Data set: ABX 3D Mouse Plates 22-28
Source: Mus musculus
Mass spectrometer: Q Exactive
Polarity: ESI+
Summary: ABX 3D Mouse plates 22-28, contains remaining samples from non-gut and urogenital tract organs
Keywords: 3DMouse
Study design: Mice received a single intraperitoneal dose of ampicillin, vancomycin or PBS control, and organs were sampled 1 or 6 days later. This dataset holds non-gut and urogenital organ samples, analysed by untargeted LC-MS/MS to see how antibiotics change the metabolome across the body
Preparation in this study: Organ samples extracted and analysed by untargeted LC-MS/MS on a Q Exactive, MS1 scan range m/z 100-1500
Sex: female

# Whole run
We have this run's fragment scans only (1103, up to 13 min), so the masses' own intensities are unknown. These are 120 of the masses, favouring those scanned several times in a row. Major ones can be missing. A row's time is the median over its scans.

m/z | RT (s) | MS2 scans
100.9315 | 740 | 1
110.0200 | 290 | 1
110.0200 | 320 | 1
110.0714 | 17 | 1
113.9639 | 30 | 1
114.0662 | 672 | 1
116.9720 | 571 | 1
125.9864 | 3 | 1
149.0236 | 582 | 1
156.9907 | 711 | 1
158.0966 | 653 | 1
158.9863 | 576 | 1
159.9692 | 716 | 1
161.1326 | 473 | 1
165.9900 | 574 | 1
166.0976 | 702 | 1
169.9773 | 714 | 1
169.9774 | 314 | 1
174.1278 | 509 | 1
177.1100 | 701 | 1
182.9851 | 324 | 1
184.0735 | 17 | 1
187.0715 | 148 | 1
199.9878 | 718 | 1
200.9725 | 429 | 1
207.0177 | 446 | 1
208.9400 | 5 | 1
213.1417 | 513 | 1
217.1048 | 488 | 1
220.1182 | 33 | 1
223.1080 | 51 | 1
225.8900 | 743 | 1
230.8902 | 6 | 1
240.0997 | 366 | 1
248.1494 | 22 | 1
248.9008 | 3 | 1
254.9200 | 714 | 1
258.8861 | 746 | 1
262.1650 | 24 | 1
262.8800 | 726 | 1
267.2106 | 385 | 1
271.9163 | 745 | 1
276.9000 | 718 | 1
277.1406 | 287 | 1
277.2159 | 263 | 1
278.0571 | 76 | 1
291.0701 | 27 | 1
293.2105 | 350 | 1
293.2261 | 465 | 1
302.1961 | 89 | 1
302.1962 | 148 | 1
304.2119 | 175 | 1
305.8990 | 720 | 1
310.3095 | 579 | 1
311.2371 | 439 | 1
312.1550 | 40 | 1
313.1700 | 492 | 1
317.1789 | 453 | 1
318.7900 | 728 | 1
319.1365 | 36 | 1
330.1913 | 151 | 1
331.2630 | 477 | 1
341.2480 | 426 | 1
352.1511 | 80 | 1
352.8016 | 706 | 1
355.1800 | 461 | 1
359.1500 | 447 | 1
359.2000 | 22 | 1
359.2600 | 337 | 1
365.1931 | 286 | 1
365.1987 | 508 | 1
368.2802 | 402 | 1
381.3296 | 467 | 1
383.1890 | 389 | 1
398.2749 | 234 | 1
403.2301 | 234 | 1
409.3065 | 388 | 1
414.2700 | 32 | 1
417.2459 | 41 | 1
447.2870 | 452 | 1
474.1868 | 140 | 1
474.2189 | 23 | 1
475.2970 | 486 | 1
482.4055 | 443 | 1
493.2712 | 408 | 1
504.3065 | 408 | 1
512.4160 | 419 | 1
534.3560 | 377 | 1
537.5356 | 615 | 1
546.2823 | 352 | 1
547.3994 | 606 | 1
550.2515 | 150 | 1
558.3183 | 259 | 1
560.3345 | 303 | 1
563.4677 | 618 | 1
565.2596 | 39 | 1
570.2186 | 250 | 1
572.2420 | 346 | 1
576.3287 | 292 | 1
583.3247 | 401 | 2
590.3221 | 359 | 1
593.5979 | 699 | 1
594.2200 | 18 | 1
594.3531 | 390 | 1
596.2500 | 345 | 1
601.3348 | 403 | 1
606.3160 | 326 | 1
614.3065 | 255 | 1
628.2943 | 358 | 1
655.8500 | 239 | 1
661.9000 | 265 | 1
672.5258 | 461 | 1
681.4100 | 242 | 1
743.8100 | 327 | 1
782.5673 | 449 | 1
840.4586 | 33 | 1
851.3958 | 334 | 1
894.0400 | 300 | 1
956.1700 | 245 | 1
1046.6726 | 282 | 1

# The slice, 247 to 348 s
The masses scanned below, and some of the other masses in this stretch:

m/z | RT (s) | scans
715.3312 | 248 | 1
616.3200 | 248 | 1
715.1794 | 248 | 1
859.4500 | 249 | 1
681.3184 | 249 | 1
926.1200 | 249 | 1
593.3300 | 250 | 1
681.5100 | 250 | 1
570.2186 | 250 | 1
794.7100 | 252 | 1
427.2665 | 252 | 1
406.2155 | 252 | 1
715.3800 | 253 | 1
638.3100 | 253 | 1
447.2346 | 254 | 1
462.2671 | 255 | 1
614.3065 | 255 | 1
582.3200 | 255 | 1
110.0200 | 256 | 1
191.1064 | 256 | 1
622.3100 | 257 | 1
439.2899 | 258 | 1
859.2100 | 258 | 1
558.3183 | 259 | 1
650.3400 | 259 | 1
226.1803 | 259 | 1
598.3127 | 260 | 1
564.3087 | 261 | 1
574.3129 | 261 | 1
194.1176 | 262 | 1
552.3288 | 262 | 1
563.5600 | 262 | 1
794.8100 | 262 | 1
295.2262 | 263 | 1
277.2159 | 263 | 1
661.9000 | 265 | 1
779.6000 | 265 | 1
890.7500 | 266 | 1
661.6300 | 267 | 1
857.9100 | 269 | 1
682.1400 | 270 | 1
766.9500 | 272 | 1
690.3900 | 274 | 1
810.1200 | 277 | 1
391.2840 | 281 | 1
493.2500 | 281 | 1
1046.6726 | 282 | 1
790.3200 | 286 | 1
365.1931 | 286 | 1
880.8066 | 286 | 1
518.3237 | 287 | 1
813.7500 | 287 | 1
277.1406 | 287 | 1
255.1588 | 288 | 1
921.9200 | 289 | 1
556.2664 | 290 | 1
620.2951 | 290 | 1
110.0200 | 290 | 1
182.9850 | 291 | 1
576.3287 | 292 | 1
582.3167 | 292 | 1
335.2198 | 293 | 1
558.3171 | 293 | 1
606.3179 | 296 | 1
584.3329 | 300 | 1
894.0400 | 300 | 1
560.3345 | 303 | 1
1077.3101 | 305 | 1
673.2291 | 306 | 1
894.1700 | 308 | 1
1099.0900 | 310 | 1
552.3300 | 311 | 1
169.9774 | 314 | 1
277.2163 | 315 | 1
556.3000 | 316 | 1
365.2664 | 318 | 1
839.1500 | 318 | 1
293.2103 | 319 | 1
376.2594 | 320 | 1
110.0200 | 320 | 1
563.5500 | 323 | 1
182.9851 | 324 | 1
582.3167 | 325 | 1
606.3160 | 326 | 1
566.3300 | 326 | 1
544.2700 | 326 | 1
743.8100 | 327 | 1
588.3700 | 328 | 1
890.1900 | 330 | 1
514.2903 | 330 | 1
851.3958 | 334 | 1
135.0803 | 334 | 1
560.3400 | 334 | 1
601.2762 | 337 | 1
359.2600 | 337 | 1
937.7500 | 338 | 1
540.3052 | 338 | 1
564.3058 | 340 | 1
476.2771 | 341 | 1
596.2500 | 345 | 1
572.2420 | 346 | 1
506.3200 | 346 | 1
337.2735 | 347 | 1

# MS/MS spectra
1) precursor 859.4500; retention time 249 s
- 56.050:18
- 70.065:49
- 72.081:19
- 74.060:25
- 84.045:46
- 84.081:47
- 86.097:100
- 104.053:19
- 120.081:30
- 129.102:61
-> By mass alone: 129.102 C6H13N2O+, 120.081 C8H10N+, 86.097 C5H12N+, 84.081 C5H10N+, 84.045 C4H6NO+, 74.060 C3H8NO+, 72.081 C4H10N+, 70.065 C4H8N+, 56.050 C3H6N+.

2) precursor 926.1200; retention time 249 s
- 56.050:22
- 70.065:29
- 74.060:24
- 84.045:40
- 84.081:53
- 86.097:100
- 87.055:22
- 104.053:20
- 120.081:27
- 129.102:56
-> By mass alone: 129.102 C6H13N2O+, 120.081 C8H10N+, 87.055 C3H7N2O+, 86.097 C5H12N+, 84.081 C5H10N+, 84.045 C4H6NO+, 74.060 C3H8NO+, 70.065 C4H8N+, 56.050 C3H6N+.

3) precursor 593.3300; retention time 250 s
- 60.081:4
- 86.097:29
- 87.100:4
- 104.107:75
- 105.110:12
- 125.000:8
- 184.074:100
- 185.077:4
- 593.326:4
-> By mass alone: 104.107 C5H14NO+, 86.097 C5H12N+.

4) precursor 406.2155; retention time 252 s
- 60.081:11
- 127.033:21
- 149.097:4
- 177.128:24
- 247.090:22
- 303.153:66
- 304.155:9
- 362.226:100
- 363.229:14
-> Losses from the precursor: CO2 to 362.226. Ranked ion formulas (unconfirmed): C21H32N3O3S+, score 0.56. Top candidate: [M+H]+ of C21H31N3O3S. Under C21H32N3O3S+: fragment formulas: 362.226 C20H32N3OS+, 303.153 C17H23N2OS+, 247.090 C13H15N2OS+, 177.128 C12H17O+, 127.033 C5H7N2S+, 60.081 C3H10N+.

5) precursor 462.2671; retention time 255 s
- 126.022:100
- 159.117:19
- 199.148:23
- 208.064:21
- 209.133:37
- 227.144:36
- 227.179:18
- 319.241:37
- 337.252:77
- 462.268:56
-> Tentative composition C26H40NO4S+. May be an in-source fragment.
Peak assignments:
- 126.022 C2H8NO3S+
- 159.117 C12H15+
- 199.148 C15H19+
- 208.064 C7H14NO4S+
- 209.133 C16H17+
- 227.144 C16H19O+
- 227.179 C17H23+
- 319.241 C24H31+
- 337.252 C24H33O+
- 462.268 C26H40NO4S+ precursor

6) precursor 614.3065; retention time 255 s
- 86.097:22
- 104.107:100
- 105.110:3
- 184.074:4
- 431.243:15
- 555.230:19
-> [M+Na]+ of C28H50NO10P; a weak lead is 2-(prostaglandin H2)-glycero-3-phosphocholine, CCCCCC(O)C=CC1C2CC(OO2)C1CC=CCCCC(=O)OC(CO)COP(=O)([O-])OCC[N+](C)(C)C or something close to it.
Possible structures for C28H50NO10P [M+Na]+ (probability):
- 2-(prostaglandin H2)-glycero-3-phosphocholine, CCCCCC(O)C=CC1C2CC(OO2)C1CC=CCCCC(=O)OC(CO)COP(=O)([O-])OCC[N+](C)(C)C: 36%
- 2-(prostaglandin E2)-glycero-3-phosphocholine, CCCCCC(O)C=CC1C(O)CC(=O)C1CC=CCCCC(=O)OC(CO)COP(=O)([O-])OCC[N+](C)(C)C: 22%
- something else: 42%
Peak assignments:
- 86.097 C5H12N+
- 104.107 C5H14NO+

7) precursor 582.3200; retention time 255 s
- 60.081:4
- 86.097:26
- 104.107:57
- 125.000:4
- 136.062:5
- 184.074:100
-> Tentative composition C30H49NO8P+.
Peak assignments:
- 86.097 C5H12N+
- 104.107 C5H14NO+
- 184.074 C5H15NO4P+

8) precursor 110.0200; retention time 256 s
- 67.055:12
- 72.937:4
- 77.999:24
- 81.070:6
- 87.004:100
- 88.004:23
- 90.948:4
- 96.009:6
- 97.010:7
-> Reads as inorganic or metal-containing ion. A better scan would help confirm this.

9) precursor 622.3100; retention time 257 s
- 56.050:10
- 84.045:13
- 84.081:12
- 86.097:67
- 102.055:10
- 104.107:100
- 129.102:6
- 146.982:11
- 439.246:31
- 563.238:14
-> Tentative composition C30H50NNaO9P+. This ion alone may not settle the call.
Peak assignments:
- 56.050 C3H6N+
- 84.045 C4H6NO+
- 84.081 C5H10N+
- 86.097 C5H12N+
- 102.055 C4H8NO2+
- 104.107 C5H14NO+
- 146.982 C2H5NaO4P+
- 563.238 C27H41NaO9P+

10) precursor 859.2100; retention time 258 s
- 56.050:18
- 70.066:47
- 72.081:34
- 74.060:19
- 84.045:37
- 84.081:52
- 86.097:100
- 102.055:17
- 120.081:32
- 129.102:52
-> By mass alone: 129.102 C6H13N2O+, 120.081 C8H10N+, 102.055 C4H8NO2+, 86.097 C5H12N+, 84.081 C5H10N+, 84.045 C4H6NO+, 74.060 C3H8NO+, 72.081 C4H10N+, 70.066 C4H8N+, 56.050 C3H6N+.

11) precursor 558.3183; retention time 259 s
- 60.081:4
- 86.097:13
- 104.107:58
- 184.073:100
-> A weak lead: LPC 20:5;O, C28H48NO8P, [M+H]+.
Peak assignments:
- 86.097 C5H12N+
- 104.107 C5H14NO+
- 184.073 C5H15NO4P+

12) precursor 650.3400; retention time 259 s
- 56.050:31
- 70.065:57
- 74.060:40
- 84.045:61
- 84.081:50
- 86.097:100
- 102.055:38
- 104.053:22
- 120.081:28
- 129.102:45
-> By mass alone: 120.081 C8H10N+, 102.055 C4H8NO2+, 86.097 C5H12N+, 84.081 C5H10N+, 84.045 C4H6NO+, 74.060 C3H8NO+, 70.065 C4H8N+, 56.050 C3H6N+.

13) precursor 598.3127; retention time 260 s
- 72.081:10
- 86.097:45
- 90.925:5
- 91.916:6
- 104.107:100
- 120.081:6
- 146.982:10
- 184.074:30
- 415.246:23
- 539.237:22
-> Tentative composition C28H50NNaO9P+.
Peak assignments:
- 72.081 C4H10N+
- 86.097 C5H12N+
- 104.107 C5H14NO+
- 120.081 C8H10N+
- 146.982 C2H5NaO4P+
- 539.237 C25H41NaO9P+

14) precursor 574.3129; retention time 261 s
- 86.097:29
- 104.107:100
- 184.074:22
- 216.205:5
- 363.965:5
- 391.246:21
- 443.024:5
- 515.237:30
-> A weak lead: LPC 18:2;O2, C26H50NO9P, [M+Na]+.
Peak assignments:
- 86.097 C5H12N+
- 104.107 C5H14NO+
- 391.246 C21H36NaO5+
- 515.237 C23H41NaO9P+

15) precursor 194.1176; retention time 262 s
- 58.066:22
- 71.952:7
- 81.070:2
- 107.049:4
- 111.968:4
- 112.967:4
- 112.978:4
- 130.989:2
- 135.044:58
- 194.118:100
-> C11H16NO2+; most likely C11H16NO2 as [M]+. No structure assigned.
Possible structures for C11H16NO2 [M]+ (probability):
- (4-carboxyphenyl)methyl-trimethylazanium, C[N+](C)(C)Cc1ccc(C(=O)O)cc1: 48%
- (3-carboxyphenyl)methyl-trimethylazanium, C[N+](C)(C)Cc1cccc(C(=O)O)c1: 3%
- something else: 49%
Peak assignments:
- 58.066 C3H8N+
- 107.049 C7H7O+
- 135.044 C8H7O2+
- 194.118 C11H16NO2+ precursor

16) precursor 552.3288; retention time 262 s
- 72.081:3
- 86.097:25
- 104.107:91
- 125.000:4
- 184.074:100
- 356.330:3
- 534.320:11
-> Appears at about the same time as scan 14, and together they fit one molecule, C26H50NO9P, as [M+Na]+ there and [M+H]+ here. A weak lead: LPC 18:2;O2, C26H50NO9P, [M+H]+.
Peak assignments:
- 86.097 C5H12N+
- 104.107 C5H14NO+
- 184.074 C5H15NO4P+
- 534.320 C26H49NO8P+

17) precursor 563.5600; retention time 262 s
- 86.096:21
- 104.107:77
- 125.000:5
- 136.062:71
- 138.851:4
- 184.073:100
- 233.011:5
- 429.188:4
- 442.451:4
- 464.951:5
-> By mass alone: 136.062 C5H6N5+, 104.107 C5H14NO+, 86.096 C5H12N+.

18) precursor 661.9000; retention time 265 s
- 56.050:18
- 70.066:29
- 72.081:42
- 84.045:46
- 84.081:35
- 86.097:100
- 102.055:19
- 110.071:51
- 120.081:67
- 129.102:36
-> By mass alone: 129.102 C6H13N2O+, 120.081 C8H10N+, 110.071 C5H8N3+, 102.055 C4H8NO2+, 86.097 C5H12N+, 84.081 C5H10N+, 84.045 C4H6NO+, 72.081 C4H10N+, 70.066 C4H8N+, 56.050 C3H6N+.

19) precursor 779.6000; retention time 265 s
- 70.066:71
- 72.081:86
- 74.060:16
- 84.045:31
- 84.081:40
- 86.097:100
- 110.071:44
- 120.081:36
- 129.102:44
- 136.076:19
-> By mass alone: 136.076 C8H10NO+, 129.102 C6H13N2O+, 120.081 C8H10N+, 110.071 C5H8N3+, 86.097 C5H12N+, 84.081 C5H10N+, 84.045 C4H6NO+, 74.060 C3H8NO+, 72.081 C4H10N+, 70.066 C4H8N+.

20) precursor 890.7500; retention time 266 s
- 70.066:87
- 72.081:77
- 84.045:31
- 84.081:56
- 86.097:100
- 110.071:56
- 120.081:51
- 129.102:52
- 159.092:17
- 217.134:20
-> By mass alone: 159.092 C10H11N2+, 129.102 C6H13N2O+, 120.081 C8H10N+, 110.071 C5H8N3+, 86.097 C5H12N+, 84.081 C5H10N+, 84.045 C4H6NO+, 72.081 C4H10N+, 70.066 C4H8N+.

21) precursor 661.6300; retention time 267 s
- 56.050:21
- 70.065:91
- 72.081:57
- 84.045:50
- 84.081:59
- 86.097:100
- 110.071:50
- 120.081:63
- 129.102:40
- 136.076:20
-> By mass alone: 136.076 C8H10NO+, 129.102 C6H13N2O+, 120.081 C8H10N+, 110.071 C5H8N3+, 86.097 C5H12N+, 84.081 C5H10N+, 84.045 C4H6NO+, 72.081 C4H10N+, 70.065 C4H8N+, 56.050 C3H6N+.

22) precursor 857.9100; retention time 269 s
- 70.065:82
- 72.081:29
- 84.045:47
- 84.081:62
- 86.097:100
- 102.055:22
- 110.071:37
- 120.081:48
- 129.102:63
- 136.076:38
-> By mass alone: 136.076 C8H10NO+, 129.102 C6H13N2O+, 120.081 C8H10N+, 110.071 C5H8N3+, 102.055 C4H8NO2+, 86.097 C5H12N+, 84.081 C5H10N+, 84.045 C4H6NO+, 72.081 C4H10N+, 70.065 C4H8N+.

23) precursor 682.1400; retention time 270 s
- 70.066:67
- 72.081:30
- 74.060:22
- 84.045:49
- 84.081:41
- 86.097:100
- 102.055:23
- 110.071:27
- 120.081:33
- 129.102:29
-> By mass alone: 129.102 C6H13N2O+, 120.081 C8H10N+, 110.071 C5H8N3+, 102.055 C4H8NO2+, 86.097 C5H12N+, 84.081 C5H10N+, 84.045 C4H6NO+, 74.060 C3H8NO+, 72.081 C4H10N+, 70.066 C4H8N+.

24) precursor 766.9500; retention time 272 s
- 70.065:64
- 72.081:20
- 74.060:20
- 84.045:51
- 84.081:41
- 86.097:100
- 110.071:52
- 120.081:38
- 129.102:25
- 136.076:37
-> By mass alone: 136.076 C8H10NO+, 129.102 C6H13N2O+, 120.081 C8H10N+, 110.071 C5H8N3+, 86.097 C5H12N+, 84.081 C5H10N+, 84.045 C4H6NO+, 74.060 C3H8NO+, 72.081 C4H10N+, 70.065 C4H8N+.

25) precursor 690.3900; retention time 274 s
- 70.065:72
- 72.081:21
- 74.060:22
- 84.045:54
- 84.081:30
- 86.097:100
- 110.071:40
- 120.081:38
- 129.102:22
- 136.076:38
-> By mass alone: 136.076 C8H10NO+, 129.102 C6H13N2O+, 120.081 C8H10N+, 110.071 C5H8N3+, 86.097 C5H12N+, 84.081 C5H10N+, 84.045 C4H6NO+, 74.060 C3H8NO+, 72.081 C4H10N+, 70.065 C4H8N+. Ranked ion formulas (unconfirmed): C43H52N3O5+, score 0.09.

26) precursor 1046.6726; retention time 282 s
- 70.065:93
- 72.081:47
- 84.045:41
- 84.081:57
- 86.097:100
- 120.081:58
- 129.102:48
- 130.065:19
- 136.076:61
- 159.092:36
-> By mass alone: 159.092 C10H11N2+, 136.076 C8H10NO+, 130.065 C9H8N+, 129.102 C6H13N2O+, 120.081 C8H10N+, 86.097 C5H12N+, 84.081 C5H10N+, 84.045 C4H6NO+, 72.081 C4H10N+, 70.065 C4H8N+.

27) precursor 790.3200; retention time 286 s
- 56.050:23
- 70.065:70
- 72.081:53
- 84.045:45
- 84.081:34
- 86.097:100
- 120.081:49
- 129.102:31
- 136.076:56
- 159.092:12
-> By mass alone: 159.092 C10H11N2+, 136.076 C8H10NO+, 129.102 C6H13N2O+, 120.081 C8H10N+, 86.097 C5H12N+, 84.081 C5H10N+, 84.045 C4H6NO+, 72.081 C4H10N+, 70.065 C4H8N+, 56.050 C3H6N+.

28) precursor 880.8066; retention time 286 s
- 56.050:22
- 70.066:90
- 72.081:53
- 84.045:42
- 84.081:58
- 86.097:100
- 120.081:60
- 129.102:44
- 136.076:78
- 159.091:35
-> By mass alone: 159.091 C10H11N2+, 136.076 C8H10NO+, 129.102 C6H13N2O+, 120.081 C8H10N+, 86.097 C5H12N+, 84.081 C5H10N+, 84.045 C4H6NO+, 72.081 C4H10N+, 70.066 C4H8N+, 56.050 C3H6N+.

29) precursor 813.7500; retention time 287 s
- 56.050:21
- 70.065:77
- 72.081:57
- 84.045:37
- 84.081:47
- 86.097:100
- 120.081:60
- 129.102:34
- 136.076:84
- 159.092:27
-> By mass alone: 159.092 C10H11N2+, 136.076 C8H10NO+, 129.102 C6H13N2O+, 120.081 C8H10N+, 86.097 C5H12N+, 84.081 C5H10N+, 84.045 C4H6NO+, 72.081 C4H10N+, 70.065 C4H8N+, 56.050 C3H6N+.

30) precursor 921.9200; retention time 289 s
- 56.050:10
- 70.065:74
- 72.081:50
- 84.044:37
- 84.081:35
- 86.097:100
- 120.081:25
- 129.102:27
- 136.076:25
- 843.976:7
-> By mass alone: 136.076 C8H10NO+, 129.102 C6H13N2O+, 120.081 C8H10N+, 86.097 C5H12N+, 84.081 C5H10N+, 84.044 C4H6NO+, 72.081 C4H10N+, 70.065 C4H8N+, 56.050 C3H6N+.

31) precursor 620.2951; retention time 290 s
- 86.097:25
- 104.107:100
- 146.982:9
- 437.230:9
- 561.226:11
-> By mass alone: 104.107 C5H14NO+, 86.097 C5H12N+.

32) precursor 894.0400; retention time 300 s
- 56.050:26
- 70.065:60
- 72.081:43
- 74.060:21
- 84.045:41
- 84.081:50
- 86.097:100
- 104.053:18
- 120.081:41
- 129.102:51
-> By mass alone: 129.102 C6H13N2O+, 120.081 C8H10N+, 86.097 C5H12N+, 84.081 C5H10N+, 84.045 C4H6NO+, 74.060 C3H8NO+, 72.081 C4H10N+, 70.065 C4H8N+, 56.050 C3H6N+.

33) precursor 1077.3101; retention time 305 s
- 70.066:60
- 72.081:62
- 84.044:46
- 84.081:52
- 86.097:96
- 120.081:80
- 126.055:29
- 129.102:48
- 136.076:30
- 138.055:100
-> By mass alone: 138.055 C7H8NO2+, 136.076 C8H10NO+, 129.102 C6H13N2O+, 126.055 C6H8NO2+, 120.081 C8H10N+, 86.097 C5H12N+, 84.081 C5H10N+, 84.044 C4H6NO+, 72.081 C4H10N+, 70.066 C4H8N+.

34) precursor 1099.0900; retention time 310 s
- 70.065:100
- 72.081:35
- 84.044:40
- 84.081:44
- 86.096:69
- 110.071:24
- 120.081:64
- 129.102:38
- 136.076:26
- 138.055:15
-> By mass alone: 136.076 C8H10NO+, 129.102 C6H13N2O+, 120.081 C8H10N+, 110.071 C5H8N3+, 86.096 C5H12N+, 84.081 C5H10N+, 84.044 C4H6NO+, 72.081 C4H10N+, 70.065 C4H8N+.

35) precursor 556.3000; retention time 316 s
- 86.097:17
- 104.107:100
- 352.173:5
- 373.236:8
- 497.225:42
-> C26H48NNaO8P+; most likely C26H48NO8P as [M+Na]+. No structure assigned. Class: Glycerophospholipids.
Possible structures for C26H48NO8P [M+Na]+ (probability):
- CCCCCc1oc(CCCCCCC(=O)OCC(O)COP(=O)([O-])OCC[N+](C)(C)C)c(C)c1C (in silico): 12%
- CCCCCc1oc(CCCCCCC(=O)OC(CO)COP(=O)([O-])OCC[N+](C)(C)C)c(C)c1C (in silico): 5%
- something else: 83%
Peak assignments:
- 86.097 C5H12N+
- 104.107 C5H14NO+

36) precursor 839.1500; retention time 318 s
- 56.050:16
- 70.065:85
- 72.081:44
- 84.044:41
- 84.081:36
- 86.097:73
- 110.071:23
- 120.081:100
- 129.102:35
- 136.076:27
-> By mass alone: 136.076 C8H10NO+, 120.081 C8H10N+, 110.071 C5H8N3+, 86.097 C5H12N+, 84.081 C5H10N+, 84.044 C4H6NO+, 72.081 C4H10N+, 70.065 C4H8N+, 56.050 C3H6N+.

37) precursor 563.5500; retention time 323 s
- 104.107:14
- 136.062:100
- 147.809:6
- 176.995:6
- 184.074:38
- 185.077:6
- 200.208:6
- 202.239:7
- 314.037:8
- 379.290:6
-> By mass alone: 136.062 C5H6N5+, 104.107 C5H14NO+.

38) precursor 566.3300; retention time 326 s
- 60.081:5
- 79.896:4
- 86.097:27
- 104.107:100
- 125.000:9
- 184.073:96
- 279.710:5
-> By mass alone: 104.107 C5H14NO+, 86.097 C5H12N+. Ranked ion formulas (unconfirmed): C28H49NNaO9+, score 0.33.

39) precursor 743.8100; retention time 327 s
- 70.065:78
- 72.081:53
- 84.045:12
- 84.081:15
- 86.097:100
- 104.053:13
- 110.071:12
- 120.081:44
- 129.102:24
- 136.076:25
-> By mass alone: 136.076 C8H10NO+, 129.102 C6H13N2O+, 120.081 C8H10N+, 110.071 C5H8N3+, 86.097 C5H12N+, 84.081 C5H10N+, 84.045 C4H6NO+, 72.081 C4H10N+, 70.065 C4H8N+. Ranked ion formulas (unconfirmed): C51H103N2+, score 0.25.

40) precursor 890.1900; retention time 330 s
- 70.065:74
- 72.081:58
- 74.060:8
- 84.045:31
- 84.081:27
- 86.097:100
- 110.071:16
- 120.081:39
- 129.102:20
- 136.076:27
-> By mass alone: 136.076 C8H10NO+, 120.081 C8H10N+, 110.071 C5H8N3+, 86.097 C5H12N+, 84.081 C5H10N+, 84.045 C4H6NO+, 74.060 C3H8NO+, 72.081 C4H10N+, 70.065 C4H8N+.

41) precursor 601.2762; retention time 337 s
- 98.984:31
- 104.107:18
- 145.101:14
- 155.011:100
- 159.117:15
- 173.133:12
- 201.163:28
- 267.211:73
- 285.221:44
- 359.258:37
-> By mass alone: 173.133 C13H17+, 159.117 C12H15+, 104.107 C5H14NO+.

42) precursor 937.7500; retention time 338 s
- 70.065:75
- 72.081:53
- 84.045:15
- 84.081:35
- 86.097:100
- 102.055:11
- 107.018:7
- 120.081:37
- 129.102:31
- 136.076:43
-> By mass alone: 136.076 C8H10NO+, 129.102 C6H13N2O+, 120.081 C8H10N+, 102.055 C4H8NO2+, 86.097 C5H12N+, 84.081 C5H10N+, 84.045 C4H6NO+, 72.081 C4H10N+, 70.065 C4H8N+.

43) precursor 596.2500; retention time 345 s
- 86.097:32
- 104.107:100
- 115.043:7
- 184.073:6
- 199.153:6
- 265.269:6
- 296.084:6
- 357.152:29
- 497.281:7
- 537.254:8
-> By mass alone: 104.107 C5H14NO+, 86.097 C5H12N+.

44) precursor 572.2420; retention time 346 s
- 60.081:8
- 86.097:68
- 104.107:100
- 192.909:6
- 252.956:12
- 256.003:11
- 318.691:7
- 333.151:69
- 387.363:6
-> By mass alone: 104.107 C5H14NO+, 86.097 C5H12N+, 60.081 C3H10N+.

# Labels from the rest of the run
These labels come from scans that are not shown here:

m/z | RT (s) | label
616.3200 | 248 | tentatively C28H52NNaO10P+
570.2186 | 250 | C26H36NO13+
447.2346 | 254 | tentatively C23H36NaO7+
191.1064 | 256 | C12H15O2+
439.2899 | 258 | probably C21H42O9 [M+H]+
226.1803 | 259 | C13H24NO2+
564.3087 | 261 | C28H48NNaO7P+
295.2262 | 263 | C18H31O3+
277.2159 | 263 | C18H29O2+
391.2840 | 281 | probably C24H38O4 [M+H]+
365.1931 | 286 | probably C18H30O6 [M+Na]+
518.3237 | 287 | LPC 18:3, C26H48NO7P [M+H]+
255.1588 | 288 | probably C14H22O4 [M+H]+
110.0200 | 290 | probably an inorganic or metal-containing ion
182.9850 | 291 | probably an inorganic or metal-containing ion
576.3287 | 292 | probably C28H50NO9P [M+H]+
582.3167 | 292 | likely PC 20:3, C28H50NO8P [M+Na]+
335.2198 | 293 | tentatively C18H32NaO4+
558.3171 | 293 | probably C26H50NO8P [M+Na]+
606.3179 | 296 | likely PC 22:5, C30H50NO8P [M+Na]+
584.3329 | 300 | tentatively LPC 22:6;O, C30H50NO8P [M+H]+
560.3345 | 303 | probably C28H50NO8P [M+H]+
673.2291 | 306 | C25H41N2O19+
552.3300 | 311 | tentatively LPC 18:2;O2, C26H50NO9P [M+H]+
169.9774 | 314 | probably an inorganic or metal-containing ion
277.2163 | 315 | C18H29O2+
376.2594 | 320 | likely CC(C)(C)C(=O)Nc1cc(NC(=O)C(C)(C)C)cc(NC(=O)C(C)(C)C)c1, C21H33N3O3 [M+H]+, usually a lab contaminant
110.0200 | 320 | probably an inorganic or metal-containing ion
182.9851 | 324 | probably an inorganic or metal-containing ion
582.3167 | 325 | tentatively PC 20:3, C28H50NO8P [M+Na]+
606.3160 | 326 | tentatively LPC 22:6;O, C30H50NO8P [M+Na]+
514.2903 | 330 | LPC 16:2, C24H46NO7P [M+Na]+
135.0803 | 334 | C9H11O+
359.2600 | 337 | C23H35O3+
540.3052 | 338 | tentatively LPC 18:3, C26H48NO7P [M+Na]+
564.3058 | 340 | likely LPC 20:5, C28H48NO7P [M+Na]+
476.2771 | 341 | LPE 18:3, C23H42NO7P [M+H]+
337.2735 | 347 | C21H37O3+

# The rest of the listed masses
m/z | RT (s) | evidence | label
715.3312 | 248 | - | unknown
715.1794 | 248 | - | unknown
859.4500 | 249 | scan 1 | unknown
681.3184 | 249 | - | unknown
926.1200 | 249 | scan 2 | unknown
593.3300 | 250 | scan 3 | unknown
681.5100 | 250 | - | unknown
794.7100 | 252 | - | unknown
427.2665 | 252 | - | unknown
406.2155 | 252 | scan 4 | unknown
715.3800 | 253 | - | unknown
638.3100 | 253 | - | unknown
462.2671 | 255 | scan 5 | tentatively C26H40NO4S+
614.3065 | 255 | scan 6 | tentatively 2-(prostaglandin H2)-glycero-3-phosphocholine or an isomer, C28H50NO10P [M+Na]+
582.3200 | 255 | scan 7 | tentatively C30H49NO8P+
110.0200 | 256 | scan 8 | probably an inorganic or metal-containing ion
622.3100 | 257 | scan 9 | tentatively C30H50NNaO9P+
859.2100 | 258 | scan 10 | unknown
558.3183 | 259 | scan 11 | tentatively LPC 20:5;O, C28H48NO8P [M+H]+
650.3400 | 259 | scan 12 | unknown
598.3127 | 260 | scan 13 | tentatively C28H50NNaO9P+
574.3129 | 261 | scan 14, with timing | probably [M+Na]+ of the molecule that gives 552.3288 (tentatively LPC 18:2;O2)
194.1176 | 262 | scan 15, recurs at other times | probably C11H16NO2 [M]+ (perhaps background, or a peak's tail)
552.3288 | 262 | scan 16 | tentatively LPC 18:2;O2, C26H50NO9P [M+H]+
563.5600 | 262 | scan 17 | unknown
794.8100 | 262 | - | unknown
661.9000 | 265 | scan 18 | unknown
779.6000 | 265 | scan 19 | unknown
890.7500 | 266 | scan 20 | unknown
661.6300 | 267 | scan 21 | unknown
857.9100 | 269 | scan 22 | unknown
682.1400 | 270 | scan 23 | unknown
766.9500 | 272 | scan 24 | unknown
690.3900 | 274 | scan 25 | unknown
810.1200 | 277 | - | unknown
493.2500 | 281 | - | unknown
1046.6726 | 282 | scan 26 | unknown
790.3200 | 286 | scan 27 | unknown
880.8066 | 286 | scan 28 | unknown
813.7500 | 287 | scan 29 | unknown
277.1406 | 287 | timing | probably [M+Na]+ of the molecule that gives 255.1588 (C14H22O4)
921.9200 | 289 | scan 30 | unknown
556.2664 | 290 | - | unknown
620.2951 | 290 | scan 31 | unknown
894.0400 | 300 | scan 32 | unknown
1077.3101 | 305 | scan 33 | unknown
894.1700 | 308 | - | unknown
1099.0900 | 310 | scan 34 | unknown
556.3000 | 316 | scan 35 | probably C26H48NO8P [M+Na]+
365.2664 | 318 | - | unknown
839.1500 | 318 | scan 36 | unknown
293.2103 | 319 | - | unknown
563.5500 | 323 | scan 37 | unknown
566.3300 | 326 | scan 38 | unknown
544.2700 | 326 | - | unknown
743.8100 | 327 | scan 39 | unknown
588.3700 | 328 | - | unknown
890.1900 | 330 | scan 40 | unknown
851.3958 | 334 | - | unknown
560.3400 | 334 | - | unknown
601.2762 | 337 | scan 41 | unknown
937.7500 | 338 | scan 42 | unknown
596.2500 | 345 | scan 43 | unknown
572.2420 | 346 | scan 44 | unknown
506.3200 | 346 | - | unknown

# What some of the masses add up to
- At 262 s, 2 masses probably come from one molecule, tentatively LPC 18:2;O2 (C26H50NO9P): 552.3288 [M+H]+ and 574.3129 [M+Na]+.
- At 288 s, 2 masses probably come from one molecule, C14H22O4: 255.1588 [M+H]+ and 277.1406 [M+Na]+.